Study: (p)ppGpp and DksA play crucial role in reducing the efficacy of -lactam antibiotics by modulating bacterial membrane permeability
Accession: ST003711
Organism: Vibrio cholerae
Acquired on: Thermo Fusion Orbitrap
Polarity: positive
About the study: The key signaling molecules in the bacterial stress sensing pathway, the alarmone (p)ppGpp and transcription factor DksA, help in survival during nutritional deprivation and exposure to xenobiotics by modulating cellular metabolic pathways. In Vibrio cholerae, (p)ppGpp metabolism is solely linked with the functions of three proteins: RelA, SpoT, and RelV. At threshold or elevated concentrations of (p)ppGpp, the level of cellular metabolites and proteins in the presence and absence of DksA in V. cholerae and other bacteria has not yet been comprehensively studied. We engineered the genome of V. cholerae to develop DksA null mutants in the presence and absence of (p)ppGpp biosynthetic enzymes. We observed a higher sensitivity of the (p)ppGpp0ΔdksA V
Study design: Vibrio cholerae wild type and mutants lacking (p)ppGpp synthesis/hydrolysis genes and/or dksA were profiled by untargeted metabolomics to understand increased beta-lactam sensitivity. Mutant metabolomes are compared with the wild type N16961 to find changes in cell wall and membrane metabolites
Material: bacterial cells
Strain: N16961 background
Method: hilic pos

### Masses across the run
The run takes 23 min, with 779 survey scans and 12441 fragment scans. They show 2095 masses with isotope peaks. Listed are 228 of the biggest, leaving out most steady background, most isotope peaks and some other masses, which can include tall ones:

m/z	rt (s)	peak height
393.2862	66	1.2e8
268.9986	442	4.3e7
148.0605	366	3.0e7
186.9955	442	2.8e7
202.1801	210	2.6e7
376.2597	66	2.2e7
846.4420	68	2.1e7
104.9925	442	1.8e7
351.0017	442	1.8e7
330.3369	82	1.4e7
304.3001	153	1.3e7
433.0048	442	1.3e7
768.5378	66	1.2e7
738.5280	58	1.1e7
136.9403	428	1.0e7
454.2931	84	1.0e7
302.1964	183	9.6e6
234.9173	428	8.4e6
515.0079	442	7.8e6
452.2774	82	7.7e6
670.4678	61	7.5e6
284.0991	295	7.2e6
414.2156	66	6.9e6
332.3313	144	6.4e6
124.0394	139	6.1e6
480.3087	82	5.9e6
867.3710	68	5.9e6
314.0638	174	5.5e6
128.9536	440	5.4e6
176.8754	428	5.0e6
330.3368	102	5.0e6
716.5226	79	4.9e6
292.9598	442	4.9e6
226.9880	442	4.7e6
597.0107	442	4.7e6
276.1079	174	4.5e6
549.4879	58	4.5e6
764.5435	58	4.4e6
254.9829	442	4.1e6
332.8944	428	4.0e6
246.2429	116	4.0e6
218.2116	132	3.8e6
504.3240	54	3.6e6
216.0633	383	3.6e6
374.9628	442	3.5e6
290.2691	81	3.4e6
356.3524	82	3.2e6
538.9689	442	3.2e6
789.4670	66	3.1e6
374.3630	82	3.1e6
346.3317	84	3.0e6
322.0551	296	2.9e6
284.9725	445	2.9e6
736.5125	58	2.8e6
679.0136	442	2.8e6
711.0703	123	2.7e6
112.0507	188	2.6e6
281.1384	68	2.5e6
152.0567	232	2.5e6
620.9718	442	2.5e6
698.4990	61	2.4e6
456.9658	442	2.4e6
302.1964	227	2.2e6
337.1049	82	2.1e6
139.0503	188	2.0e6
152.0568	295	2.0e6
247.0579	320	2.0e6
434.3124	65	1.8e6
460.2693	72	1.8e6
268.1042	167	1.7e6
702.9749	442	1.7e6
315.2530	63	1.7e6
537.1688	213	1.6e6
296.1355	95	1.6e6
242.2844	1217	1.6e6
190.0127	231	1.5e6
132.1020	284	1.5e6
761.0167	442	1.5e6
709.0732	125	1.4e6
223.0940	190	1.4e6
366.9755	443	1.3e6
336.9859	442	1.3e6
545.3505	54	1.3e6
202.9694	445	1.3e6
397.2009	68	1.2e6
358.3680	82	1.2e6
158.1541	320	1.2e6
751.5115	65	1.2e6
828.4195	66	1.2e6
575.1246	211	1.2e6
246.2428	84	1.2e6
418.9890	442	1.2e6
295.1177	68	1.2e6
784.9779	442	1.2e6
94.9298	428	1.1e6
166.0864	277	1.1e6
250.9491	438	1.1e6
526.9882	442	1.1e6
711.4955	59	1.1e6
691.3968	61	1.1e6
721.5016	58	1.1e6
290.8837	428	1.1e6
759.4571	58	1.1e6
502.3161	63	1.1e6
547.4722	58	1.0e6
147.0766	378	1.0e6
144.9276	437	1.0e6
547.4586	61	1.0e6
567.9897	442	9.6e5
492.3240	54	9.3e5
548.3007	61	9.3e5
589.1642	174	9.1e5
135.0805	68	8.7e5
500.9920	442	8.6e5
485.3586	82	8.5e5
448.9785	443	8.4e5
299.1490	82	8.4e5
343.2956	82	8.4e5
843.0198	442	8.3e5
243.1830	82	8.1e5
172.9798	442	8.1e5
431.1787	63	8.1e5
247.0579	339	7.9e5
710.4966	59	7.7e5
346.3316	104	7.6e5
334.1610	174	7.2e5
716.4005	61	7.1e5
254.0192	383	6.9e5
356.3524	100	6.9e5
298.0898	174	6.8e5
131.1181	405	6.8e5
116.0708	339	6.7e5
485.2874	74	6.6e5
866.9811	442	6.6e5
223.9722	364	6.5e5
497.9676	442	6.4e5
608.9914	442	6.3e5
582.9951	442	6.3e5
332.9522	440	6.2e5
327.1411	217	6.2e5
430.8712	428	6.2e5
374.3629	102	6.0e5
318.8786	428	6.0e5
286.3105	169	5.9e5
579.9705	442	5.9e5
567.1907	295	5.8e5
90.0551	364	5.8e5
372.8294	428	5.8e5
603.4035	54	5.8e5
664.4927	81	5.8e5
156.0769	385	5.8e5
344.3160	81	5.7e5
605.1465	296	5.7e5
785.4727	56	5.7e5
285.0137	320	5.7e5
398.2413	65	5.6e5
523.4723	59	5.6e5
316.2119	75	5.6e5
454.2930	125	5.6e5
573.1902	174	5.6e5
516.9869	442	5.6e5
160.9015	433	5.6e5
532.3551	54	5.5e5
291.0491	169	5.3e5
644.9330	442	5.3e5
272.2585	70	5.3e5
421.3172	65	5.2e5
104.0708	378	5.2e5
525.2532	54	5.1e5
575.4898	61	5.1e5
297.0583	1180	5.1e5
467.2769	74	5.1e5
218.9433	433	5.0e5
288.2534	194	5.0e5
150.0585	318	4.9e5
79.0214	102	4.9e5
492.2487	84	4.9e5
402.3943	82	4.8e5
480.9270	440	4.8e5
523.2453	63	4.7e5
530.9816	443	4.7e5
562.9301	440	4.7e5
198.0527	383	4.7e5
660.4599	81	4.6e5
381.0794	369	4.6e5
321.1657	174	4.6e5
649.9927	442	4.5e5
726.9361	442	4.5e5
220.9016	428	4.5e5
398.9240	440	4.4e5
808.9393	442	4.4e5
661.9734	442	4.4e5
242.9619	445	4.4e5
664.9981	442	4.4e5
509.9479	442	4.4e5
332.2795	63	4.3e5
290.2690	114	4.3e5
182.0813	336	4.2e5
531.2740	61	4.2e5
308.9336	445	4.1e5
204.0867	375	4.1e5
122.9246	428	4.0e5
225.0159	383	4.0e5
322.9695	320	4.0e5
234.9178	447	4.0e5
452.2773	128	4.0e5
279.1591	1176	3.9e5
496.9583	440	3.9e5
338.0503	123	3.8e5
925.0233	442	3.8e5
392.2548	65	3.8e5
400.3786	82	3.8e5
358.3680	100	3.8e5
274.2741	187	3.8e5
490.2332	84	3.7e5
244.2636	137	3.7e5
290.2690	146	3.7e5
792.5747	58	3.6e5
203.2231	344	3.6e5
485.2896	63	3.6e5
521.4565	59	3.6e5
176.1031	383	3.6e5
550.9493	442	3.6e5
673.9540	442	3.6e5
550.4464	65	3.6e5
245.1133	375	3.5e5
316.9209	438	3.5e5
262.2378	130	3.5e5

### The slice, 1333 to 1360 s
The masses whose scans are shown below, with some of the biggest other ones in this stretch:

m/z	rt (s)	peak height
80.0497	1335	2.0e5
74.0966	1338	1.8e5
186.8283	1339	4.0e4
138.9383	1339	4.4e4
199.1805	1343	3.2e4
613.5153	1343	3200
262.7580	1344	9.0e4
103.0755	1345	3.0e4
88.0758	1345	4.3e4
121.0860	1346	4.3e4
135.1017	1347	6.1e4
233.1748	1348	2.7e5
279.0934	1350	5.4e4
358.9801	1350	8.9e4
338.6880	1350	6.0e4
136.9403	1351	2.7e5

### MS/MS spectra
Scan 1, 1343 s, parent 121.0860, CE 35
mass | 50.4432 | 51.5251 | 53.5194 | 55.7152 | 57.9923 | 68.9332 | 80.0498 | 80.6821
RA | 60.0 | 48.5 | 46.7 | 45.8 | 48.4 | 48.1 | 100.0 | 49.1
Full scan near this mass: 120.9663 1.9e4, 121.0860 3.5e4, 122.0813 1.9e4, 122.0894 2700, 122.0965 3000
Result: Ion formula probably C5H13O3+. Some main peaks are unassigned, so the spectrum may be mixed.

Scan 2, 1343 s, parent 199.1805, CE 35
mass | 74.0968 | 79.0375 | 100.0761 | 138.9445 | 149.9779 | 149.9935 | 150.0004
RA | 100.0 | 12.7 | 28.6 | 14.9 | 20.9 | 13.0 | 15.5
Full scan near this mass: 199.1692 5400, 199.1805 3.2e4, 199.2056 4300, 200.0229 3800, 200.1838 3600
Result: Ion formula probably C11H23N2O+. Class: Organic carbonic acids and derivatives.
Peaks:
m/z 74.0968 C4H12N+
m/z 100.0761 C5H10NO+ (C6H13N lost)
Ranked candidates for C11H22N2O [M+H]+:
3-cyclohexyl-1,1-diethylurea, CCN(CC)C(=O)NC1CCCCC1: 0.42
other: 0.58

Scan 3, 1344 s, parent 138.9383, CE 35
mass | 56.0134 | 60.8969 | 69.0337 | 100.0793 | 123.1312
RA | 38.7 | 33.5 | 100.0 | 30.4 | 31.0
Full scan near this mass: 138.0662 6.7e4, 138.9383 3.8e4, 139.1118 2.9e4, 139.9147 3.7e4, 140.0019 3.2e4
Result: Ion formula probably C4HClNaS+. A better scan would help confirm this. Some main peaks are unassigned, so the spectrum may be mixed. The spectrum may be mixed.

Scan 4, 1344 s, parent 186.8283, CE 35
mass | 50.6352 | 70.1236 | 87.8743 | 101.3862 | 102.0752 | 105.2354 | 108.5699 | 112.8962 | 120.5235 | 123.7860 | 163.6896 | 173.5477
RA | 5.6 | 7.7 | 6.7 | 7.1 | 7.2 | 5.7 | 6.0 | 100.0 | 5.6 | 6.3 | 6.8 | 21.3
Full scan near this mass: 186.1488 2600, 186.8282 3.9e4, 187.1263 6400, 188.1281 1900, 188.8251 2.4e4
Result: Likely inorganic or metal-containing ion. A better scan would help confirm this.

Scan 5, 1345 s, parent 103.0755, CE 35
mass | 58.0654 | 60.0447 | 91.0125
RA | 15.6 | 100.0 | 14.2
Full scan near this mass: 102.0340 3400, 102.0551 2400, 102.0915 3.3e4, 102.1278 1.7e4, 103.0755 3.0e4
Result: Likely formula C5H10O2 ([M+H]+, ion C5H11O2+). Some main peaks are unassigned, so the spectrum may be mixed.

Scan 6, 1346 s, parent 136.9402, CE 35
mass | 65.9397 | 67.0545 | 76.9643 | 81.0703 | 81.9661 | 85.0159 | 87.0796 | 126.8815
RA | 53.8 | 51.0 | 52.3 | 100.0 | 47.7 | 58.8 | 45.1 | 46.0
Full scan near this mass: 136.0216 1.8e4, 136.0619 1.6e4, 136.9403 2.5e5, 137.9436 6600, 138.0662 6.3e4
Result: Likely inorganic or metal-containing ion. A better scan would help confirm this.

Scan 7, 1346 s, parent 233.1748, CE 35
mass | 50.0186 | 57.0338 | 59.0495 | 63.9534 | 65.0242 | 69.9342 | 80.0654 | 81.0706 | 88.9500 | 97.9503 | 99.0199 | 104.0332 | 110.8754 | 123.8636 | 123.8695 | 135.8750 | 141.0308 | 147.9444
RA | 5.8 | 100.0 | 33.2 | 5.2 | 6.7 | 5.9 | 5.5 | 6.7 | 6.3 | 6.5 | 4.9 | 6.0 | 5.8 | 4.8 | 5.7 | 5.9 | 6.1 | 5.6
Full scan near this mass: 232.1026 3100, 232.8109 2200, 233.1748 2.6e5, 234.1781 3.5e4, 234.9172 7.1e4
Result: Composition C12H25O4+; not identified further. A better scan would help confirm this.
Peaks:
m/z 57.0338 C3H5O+
m/z 59.0495 C3H7O+
m/z 65.0242 CH5O3+
m/z 81.0706 C6H9+

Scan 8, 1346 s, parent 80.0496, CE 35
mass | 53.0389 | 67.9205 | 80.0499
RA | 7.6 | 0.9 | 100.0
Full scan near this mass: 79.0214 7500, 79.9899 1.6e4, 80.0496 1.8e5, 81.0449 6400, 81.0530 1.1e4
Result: Composition C5H6N+; not identified further. A better scan would help confirm this.
Peaks:
m/z 53.0389 C4H5+ (HCN lost)
m/z 80.0499 C5H6N+ (precursor)

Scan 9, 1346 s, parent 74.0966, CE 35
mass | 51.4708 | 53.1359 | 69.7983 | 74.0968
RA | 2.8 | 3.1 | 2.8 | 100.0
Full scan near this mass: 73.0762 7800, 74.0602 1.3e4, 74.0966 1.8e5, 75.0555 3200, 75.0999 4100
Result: Ion formula probably C4H12N+. A better scan would help confirm this.

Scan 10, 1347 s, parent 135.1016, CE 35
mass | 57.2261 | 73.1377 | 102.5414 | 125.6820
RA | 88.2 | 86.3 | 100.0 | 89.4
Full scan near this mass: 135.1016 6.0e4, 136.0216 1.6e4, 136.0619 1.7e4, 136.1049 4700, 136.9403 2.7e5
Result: Composition C6H15O3+; not identified further. A better scan would help confirm this. Some main peaks are unassigned, so the spectrum may be mixed.

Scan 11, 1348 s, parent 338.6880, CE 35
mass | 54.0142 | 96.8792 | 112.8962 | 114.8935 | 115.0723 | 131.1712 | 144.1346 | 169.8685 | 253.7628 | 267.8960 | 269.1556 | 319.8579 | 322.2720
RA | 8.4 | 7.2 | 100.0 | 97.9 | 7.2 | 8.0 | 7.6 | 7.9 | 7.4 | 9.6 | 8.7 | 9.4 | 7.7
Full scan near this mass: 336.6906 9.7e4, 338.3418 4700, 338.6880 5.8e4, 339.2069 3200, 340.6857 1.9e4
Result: Likely inorganic or metal-containing ion. A better scan would help confirm this.

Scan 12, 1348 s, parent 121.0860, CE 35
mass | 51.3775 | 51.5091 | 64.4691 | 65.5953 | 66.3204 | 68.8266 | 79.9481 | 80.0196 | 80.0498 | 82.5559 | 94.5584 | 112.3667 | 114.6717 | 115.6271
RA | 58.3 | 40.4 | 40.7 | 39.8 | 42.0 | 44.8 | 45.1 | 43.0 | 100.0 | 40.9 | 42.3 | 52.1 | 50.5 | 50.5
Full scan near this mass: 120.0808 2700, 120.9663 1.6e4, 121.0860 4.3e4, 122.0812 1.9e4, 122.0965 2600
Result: Likely formula C5H12O3 ([M+H]+, ion C5H13O3+). Some main peaks are unassigned, so the spectrum may be mixed.

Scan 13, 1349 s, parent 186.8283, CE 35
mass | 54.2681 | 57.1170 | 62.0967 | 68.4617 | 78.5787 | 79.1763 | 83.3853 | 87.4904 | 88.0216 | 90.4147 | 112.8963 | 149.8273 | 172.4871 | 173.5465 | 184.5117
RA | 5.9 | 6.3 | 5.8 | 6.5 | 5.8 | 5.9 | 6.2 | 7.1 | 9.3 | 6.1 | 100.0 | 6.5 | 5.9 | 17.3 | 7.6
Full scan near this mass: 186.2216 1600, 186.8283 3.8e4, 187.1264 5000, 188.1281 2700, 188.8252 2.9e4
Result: Likely inorganic or metal-containing ion. A better scan would help confirm this.

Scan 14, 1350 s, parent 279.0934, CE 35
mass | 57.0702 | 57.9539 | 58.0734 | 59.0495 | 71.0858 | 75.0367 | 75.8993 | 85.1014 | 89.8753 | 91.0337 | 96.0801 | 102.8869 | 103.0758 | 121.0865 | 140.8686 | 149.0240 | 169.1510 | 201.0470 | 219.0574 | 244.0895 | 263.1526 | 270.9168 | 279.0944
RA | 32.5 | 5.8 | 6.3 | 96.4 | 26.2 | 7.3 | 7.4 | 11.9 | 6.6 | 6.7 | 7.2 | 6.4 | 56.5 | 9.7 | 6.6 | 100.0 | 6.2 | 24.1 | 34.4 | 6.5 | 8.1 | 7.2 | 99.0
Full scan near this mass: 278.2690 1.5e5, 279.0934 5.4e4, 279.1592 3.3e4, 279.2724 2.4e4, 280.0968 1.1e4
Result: Ion formula probably C18H16OP+. The spectrum may be mixed.

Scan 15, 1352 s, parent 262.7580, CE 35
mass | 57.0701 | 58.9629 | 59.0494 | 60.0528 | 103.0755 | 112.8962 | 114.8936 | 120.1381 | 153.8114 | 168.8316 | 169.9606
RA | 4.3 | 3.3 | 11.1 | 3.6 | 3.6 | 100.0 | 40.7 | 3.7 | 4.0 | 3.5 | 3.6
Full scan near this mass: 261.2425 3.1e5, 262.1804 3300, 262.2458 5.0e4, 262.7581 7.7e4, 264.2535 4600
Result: Likely inorganic or metal-containing ion. A better scan would help confirm this.

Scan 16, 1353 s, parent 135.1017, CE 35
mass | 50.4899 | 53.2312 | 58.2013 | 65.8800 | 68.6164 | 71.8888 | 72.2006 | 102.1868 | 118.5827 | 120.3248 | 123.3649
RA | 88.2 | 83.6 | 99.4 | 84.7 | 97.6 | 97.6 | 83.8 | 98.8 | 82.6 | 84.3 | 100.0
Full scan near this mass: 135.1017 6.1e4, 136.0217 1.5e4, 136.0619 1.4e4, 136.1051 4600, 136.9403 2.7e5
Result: Composition C6H15O3+; not identified further. A better scan would help confirm this. Some main peaks are unassigned, so the spectrum may be mixed.

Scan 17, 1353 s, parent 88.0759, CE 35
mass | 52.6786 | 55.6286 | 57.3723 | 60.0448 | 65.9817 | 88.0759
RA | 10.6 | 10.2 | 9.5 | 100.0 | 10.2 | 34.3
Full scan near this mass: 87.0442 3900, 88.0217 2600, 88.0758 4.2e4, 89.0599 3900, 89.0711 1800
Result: Likely formula C4H9NO ([M+H]+, ion C4H10NO+). A better scan would help confirm this.
Peaks:
m/z 60.0448 C2H6NO+ (C2H4 lost)
m/z 88.0759 C4H10NO+ (precursor)
Ranked candidates for C4H9NO [M+H]+:
N-ethylacetamide, CCNC(C)=O: 0.21
other: 0.79

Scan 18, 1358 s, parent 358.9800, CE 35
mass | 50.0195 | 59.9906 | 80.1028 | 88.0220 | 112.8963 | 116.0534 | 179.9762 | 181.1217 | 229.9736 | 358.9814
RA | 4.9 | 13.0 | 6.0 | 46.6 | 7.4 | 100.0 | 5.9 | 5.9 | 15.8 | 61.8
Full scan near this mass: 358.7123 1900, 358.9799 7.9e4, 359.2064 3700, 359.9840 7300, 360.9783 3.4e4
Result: Probably not a sample metabolite as such: aluminium adduct ion, AlC15H8O7S+.

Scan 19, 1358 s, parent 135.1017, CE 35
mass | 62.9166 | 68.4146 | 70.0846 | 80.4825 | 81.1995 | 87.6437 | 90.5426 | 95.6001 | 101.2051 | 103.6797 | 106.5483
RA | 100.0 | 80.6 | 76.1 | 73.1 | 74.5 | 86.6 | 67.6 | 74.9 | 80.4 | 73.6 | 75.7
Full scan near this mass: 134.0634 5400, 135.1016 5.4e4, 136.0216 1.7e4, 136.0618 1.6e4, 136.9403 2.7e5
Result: Ion formula probably C6H15O3+. A better scan would help confirm this. Some main peaks are unassigned, so the spectrum may be mixed.

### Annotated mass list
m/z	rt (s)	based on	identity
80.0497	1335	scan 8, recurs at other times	probably C5H6N+ (perhaps background, or a peak's tail)
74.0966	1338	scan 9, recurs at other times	tentatively C4H12N+ (perhaps background, or a peak's tail)
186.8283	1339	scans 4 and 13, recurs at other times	probably an inorganic or metal-containing ion (perhaps background, or a peak's tail)
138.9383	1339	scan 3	tentatively C4HClNaS+ (the spectrum may be mixed)
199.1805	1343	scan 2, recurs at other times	tentatively C11H23N2O+ (perhaps background, or a peak's tail)
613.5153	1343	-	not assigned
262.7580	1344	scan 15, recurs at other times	probably an inorganic or metal-containing ion (perhaps background, or a peak's tail)
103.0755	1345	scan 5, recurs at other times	probably C5H10O2 [M+H]+ (the spectrum may be mixed) (perhaps background, or a peak's tail)
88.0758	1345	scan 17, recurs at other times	probably C4H9NO [M+H]+ (perhaps background, or a peak's tail)
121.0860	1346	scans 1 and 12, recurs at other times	probably C5H12O3 [M+H]+ (the spectrum may be mixed) (perhaps background, or a peak's tail)
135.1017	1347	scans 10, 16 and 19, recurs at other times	probably C6H15O3+ (the spectrum may be mixed) (perhaps background, or a peak's tail)
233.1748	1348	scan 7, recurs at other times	probably C12H25O4+ (perhaps background, or a peak's tail)
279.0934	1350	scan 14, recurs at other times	tentatively C18H16OP+ (the spectrum may be mixed) (perhaps background, or a peak's tail)
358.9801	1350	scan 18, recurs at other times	probably an aluminium adduct ion (perhaps background, or a peak's tail)
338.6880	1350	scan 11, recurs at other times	probably an inorganic or metal-containing ion (perhaps background, or a peak's tail)
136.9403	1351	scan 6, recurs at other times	probably an inorganic or metal-containing ion (perhaps background, or a peak's tail)